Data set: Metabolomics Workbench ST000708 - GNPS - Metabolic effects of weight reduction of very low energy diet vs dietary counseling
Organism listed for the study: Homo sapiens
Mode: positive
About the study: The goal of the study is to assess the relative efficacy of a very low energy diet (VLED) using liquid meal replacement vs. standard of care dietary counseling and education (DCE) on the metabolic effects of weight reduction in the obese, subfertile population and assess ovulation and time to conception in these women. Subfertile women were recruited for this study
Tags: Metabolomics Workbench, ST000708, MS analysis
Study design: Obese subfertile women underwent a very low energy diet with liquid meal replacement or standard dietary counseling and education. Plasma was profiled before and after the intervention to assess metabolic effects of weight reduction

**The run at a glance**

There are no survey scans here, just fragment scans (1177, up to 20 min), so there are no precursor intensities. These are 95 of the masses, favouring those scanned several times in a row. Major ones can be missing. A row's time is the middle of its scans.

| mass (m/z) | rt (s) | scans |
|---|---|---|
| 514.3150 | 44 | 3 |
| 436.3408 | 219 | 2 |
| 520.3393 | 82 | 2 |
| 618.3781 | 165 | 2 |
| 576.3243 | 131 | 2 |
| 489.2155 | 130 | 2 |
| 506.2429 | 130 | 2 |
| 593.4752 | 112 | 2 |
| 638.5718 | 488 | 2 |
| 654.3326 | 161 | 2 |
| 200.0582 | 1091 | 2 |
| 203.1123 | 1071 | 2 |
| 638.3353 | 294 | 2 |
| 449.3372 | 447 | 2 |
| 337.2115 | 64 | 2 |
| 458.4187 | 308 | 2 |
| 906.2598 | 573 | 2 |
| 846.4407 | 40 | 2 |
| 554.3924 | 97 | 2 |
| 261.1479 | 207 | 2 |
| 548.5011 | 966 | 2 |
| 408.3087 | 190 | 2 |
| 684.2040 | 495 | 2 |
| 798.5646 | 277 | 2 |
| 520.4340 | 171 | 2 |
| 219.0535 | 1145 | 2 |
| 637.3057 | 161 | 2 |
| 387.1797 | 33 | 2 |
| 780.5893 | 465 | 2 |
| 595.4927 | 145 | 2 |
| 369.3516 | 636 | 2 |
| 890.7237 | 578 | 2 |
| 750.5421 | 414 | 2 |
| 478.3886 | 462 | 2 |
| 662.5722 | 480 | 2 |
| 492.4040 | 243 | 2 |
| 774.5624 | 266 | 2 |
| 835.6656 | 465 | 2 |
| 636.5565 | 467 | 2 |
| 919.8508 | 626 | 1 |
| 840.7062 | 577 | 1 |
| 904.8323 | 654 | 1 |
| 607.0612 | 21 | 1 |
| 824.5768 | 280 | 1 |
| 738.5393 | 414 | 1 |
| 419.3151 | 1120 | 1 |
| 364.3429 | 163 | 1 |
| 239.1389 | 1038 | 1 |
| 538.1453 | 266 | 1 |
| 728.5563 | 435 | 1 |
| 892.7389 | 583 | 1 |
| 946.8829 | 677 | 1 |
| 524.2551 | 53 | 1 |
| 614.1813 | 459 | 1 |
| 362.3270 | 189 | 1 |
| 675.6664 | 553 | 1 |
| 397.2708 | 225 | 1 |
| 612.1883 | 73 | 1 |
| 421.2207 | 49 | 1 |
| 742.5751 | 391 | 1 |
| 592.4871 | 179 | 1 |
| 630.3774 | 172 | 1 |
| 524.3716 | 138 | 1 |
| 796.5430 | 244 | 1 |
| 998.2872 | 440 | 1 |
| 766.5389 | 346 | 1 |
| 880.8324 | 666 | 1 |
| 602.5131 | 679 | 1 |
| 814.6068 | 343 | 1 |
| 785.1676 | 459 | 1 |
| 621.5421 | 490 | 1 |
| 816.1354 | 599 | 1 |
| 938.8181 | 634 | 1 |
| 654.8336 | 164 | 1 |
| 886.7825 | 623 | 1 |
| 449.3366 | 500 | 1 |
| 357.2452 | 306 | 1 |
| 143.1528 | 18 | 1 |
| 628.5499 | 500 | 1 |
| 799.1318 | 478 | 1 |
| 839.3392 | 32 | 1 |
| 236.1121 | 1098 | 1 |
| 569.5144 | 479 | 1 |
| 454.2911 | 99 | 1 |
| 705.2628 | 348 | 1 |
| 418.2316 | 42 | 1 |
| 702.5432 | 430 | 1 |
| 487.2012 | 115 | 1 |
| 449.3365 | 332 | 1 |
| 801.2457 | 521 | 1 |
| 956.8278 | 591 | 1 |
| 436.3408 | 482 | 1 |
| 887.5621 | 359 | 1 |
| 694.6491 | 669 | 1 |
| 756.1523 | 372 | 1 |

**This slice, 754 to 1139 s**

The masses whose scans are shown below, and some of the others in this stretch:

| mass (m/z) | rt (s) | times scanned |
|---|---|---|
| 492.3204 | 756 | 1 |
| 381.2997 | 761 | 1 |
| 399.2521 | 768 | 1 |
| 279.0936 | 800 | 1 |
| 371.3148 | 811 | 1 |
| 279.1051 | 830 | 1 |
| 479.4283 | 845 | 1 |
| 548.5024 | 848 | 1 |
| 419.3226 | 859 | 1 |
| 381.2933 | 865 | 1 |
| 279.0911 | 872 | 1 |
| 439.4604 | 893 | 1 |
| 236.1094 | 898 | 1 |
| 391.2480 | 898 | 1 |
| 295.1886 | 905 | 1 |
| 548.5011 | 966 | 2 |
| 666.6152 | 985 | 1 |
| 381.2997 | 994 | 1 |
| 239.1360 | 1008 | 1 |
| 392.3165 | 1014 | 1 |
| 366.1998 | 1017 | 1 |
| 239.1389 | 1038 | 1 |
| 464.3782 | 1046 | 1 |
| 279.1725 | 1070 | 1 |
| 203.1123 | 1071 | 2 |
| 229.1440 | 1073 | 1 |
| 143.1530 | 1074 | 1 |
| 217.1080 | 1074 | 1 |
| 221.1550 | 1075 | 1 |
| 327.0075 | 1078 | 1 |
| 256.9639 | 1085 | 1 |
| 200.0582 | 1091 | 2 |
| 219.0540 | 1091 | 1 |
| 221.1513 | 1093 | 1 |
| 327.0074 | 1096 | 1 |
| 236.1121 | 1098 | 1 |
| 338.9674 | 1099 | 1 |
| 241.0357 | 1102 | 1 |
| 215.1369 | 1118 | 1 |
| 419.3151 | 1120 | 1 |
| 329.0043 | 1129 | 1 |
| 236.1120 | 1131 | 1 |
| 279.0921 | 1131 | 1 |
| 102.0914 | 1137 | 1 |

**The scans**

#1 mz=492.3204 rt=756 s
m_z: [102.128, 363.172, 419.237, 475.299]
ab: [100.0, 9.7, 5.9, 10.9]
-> Ranked ion formulas (unconfirmed): C28H47NO4P+, score 0.71. Top candidate: [M+H]+ of C28H46NO4P. If C28H47NO4P+: fragments: 475.299 C28H44O4P+, 419.237 C24H36O4P+, 363.172 C20H28O4P+, 102.128 C6H16N+. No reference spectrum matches.

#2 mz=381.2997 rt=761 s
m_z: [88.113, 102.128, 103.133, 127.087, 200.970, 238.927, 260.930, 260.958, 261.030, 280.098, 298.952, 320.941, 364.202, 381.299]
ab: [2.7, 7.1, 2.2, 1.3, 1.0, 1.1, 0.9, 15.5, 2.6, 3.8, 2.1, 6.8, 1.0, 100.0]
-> By mass alone: 102.128 C6H16N+, 88.113 C5H14N+. No formula scored well. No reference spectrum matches.

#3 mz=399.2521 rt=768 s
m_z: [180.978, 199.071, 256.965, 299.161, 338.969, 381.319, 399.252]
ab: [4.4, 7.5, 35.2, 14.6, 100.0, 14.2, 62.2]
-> Ion formula probably C18H40O7P+.

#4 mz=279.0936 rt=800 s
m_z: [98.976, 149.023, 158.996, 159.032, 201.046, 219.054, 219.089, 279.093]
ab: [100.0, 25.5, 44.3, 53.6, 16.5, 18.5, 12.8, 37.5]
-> Reads as metal adduct ion. (p = 0.62)

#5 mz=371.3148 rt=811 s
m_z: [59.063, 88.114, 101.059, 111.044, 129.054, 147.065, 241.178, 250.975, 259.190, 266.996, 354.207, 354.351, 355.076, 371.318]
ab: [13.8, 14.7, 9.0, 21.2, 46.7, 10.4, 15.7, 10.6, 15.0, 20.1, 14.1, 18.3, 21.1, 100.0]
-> Likely formula C22H42O4 ([M+H]+, ion C22H43O4+).

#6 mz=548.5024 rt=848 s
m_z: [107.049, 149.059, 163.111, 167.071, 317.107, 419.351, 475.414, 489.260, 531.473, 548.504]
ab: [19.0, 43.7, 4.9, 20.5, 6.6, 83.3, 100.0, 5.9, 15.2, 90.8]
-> Likely Irganox 1076, CCCCCCCCCCCCCCCCCCOC(=O)CCc1cc(C(C)(C)C)c(O)c(C(C)(C)C)c1 or a close isomer (C35H62O3, [M+NH4]+). (p = 0.87). Class: Fatty Acyls.
Peaks: 548.504 C35H66NO3+ precursor; 531.473 C35H63O3+ loss of NH3; 475.414 C31H55O3+ loss of C4H11N; 419.351 C27H47O3+; 167.071 C9H11O3+; 163.111 C11H15O+; 149.059 C9H9O2+; 107.049 C7H7O+
Ranked candidates for C35H62O3 [M+NH4]+: Irganox 1076, CCCCCCCCCCCCCCCCCCOC(=O)CCc1cc(C(C)(C)C)c(O)c(C(C)(C)C)c1, p=0.39; octadecyl 3-(2,3-ditert-butyl-4-hydroxyphenyl)propanoate, CCCCCCCCCCCCCCCCCCOC(=O)CCc1ccc(O)c(C(C)(C)C)c1C(C)(C)C, p=0.03; something else, p=0.58

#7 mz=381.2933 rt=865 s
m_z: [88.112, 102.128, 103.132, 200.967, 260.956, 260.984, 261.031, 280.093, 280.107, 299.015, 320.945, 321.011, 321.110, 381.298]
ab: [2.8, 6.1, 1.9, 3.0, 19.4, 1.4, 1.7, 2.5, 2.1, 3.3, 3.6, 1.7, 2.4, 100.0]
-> By mass alone: 102.128 C6H16N+, 88.112 C5H14N+. No formula scored well. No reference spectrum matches.

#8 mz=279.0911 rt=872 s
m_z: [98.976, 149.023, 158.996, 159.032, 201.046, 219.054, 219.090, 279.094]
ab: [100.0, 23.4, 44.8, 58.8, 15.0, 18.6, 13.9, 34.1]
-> Reads as metal adduct ion. (p = 0.56)

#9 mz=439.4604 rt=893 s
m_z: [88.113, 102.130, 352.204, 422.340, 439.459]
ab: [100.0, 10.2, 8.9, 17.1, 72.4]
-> By mass alone: 88.113 C5H14N+. Ranked ion formulas (unconfirmed): C28H59N2O+, score 0.11. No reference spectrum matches.

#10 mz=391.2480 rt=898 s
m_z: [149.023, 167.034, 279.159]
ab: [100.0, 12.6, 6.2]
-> Ranked ion formulas (unconfirmed): C23H35O5+, score 0.76. Top candidate: [M+H]+ of C23H34O5. If C23H35O5+: fragment formulas: 279.159 C16H23O4+, 167.034 C8H7O4+, 149.023 C8H5O3+. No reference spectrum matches.

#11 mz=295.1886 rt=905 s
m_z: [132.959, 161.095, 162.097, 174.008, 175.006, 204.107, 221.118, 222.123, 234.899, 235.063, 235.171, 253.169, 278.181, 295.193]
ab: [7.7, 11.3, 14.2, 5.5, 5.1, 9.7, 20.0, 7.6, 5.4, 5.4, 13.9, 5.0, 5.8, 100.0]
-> No formula scored well. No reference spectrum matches.

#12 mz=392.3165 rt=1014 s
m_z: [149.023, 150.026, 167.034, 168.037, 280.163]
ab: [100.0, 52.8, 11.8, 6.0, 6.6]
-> Ion formula probably C24H42NO3+. The call may need more than this one scan. (p = 0.77).
Peaks: 149.023 C8H5O3+

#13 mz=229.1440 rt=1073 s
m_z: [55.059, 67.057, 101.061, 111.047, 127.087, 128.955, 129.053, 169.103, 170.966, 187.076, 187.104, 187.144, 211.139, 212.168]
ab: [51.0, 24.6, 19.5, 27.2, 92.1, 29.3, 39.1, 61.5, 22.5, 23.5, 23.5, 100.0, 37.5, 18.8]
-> By mass alone: 101.061 C5H9O2+. No formula scored well. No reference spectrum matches.

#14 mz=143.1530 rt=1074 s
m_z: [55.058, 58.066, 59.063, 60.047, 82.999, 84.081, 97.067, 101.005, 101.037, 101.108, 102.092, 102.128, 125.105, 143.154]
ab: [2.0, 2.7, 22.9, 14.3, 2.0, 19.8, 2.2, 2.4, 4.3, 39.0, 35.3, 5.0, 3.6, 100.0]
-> Likely formula C8H18N2 ([M+H]+, ion C8H19N2+).

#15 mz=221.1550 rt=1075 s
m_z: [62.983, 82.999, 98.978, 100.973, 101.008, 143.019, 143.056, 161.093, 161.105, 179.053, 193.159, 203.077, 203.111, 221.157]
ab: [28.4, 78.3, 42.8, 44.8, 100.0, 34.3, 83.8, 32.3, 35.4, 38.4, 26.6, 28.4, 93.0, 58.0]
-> Ion formula probably C14H21O2+. The call may need more than this one scan. Some main peaks are unassigned, so the spectrum may be mixed.

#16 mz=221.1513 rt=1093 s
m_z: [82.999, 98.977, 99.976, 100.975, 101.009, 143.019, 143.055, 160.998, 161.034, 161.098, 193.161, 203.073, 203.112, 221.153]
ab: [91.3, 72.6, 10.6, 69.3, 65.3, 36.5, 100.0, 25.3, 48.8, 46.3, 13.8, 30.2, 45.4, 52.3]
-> Ion formula probably C12H22NaO2+. The call may need more than this one scan. Some main peaks are unassigned, so the spectrum may be mixed.

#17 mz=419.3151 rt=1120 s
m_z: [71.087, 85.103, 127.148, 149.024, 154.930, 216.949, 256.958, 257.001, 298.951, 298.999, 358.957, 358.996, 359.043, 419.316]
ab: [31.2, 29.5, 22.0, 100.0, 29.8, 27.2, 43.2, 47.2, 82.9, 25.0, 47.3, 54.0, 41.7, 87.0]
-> Ion formula C26H43O4+; adduct and structure open. Some main peaks are unassigned, so the spectrum may be mixed.

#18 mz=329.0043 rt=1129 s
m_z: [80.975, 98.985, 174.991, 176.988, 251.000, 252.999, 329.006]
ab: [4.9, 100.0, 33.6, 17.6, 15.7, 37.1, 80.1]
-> Ranked ion formulas (unconfirmed): C6H11N4O8P2+, score 0.13. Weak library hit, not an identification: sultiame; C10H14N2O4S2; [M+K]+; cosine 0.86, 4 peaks.

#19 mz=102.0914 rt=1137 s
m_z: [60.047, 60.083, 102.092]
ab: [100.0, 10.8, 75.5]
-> Ion formula probably C5H12NO+.

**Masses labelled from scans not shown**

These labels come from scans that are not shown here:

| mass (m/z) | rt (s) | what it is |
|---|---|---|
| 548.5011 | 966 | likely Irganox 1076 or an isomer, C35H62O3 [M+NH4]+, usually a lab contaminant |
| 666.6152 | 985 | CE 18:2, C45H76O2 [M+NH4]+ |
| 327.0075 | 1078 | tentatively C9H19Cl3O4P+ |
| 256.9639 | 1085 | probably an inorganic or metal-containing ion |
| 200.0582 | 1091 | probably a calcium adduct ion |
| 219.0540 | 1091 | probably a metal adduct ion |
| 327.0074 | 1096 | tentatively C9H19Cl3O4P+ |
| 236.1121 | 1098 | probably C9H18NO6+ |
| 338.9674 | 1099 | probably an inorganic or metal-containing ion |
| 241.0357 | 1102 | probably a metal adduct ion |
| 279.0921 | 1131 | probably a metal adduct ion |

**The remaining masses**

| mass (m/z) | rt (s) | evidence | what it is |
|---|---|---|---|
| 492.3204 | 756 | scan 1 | unknown |
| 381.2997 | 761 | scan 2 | unknown |
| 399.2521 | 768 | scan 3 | tentatively C18H40O7P+ |
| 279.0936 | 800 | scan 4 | probably a metal adduct ion |
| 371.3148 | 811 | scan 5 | probably C22H42O4 [M+H]+ |
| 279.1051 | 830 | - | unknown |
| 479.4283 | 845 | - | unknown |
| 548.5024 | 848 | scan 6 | likely Irganox 1076 or an isomer, C35H62O3 [M+NH4]+, usually a lab contaminant |
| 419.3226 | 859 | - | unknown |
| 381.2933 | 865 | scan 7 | unknown |
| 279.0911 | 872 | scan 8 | probably a metal adduct ion |
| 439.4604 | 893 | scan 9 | unknown |
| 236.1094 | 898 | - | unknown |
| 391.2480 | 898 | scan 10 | unknown |
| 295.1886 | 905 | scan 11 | unknown |
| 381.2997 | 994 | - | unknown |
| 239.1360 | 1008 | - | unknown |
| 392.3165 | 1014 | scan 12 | tentatively C24H42NO3+ |
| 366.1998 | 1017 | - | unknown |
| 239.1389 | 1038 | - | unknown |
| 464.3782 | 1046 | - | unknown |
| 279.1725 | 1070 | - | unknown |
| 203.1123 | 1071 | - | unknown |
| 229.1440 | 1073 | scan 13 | unknown |
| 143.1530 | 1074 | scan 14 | probably C8H18N2 [M+H]+ |
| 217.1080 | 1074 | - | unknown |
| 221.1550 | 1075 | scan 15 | tentatively C14H21O2+ (the spectrum may be mixed) |
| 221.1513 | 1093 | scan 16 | tentatively C12H22NaO2+ (the spectrum may be mixed) |
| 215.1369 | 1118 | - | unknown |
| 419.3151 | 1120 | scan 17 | probably C26H43O4+ (the spectrum may be mixed) |
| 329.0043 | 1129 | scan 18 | unknown |
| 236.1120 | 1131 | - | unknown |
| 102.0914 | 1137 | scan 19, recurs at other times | tentatively C5H12NO+ (perhaps background, or a peak's tail) |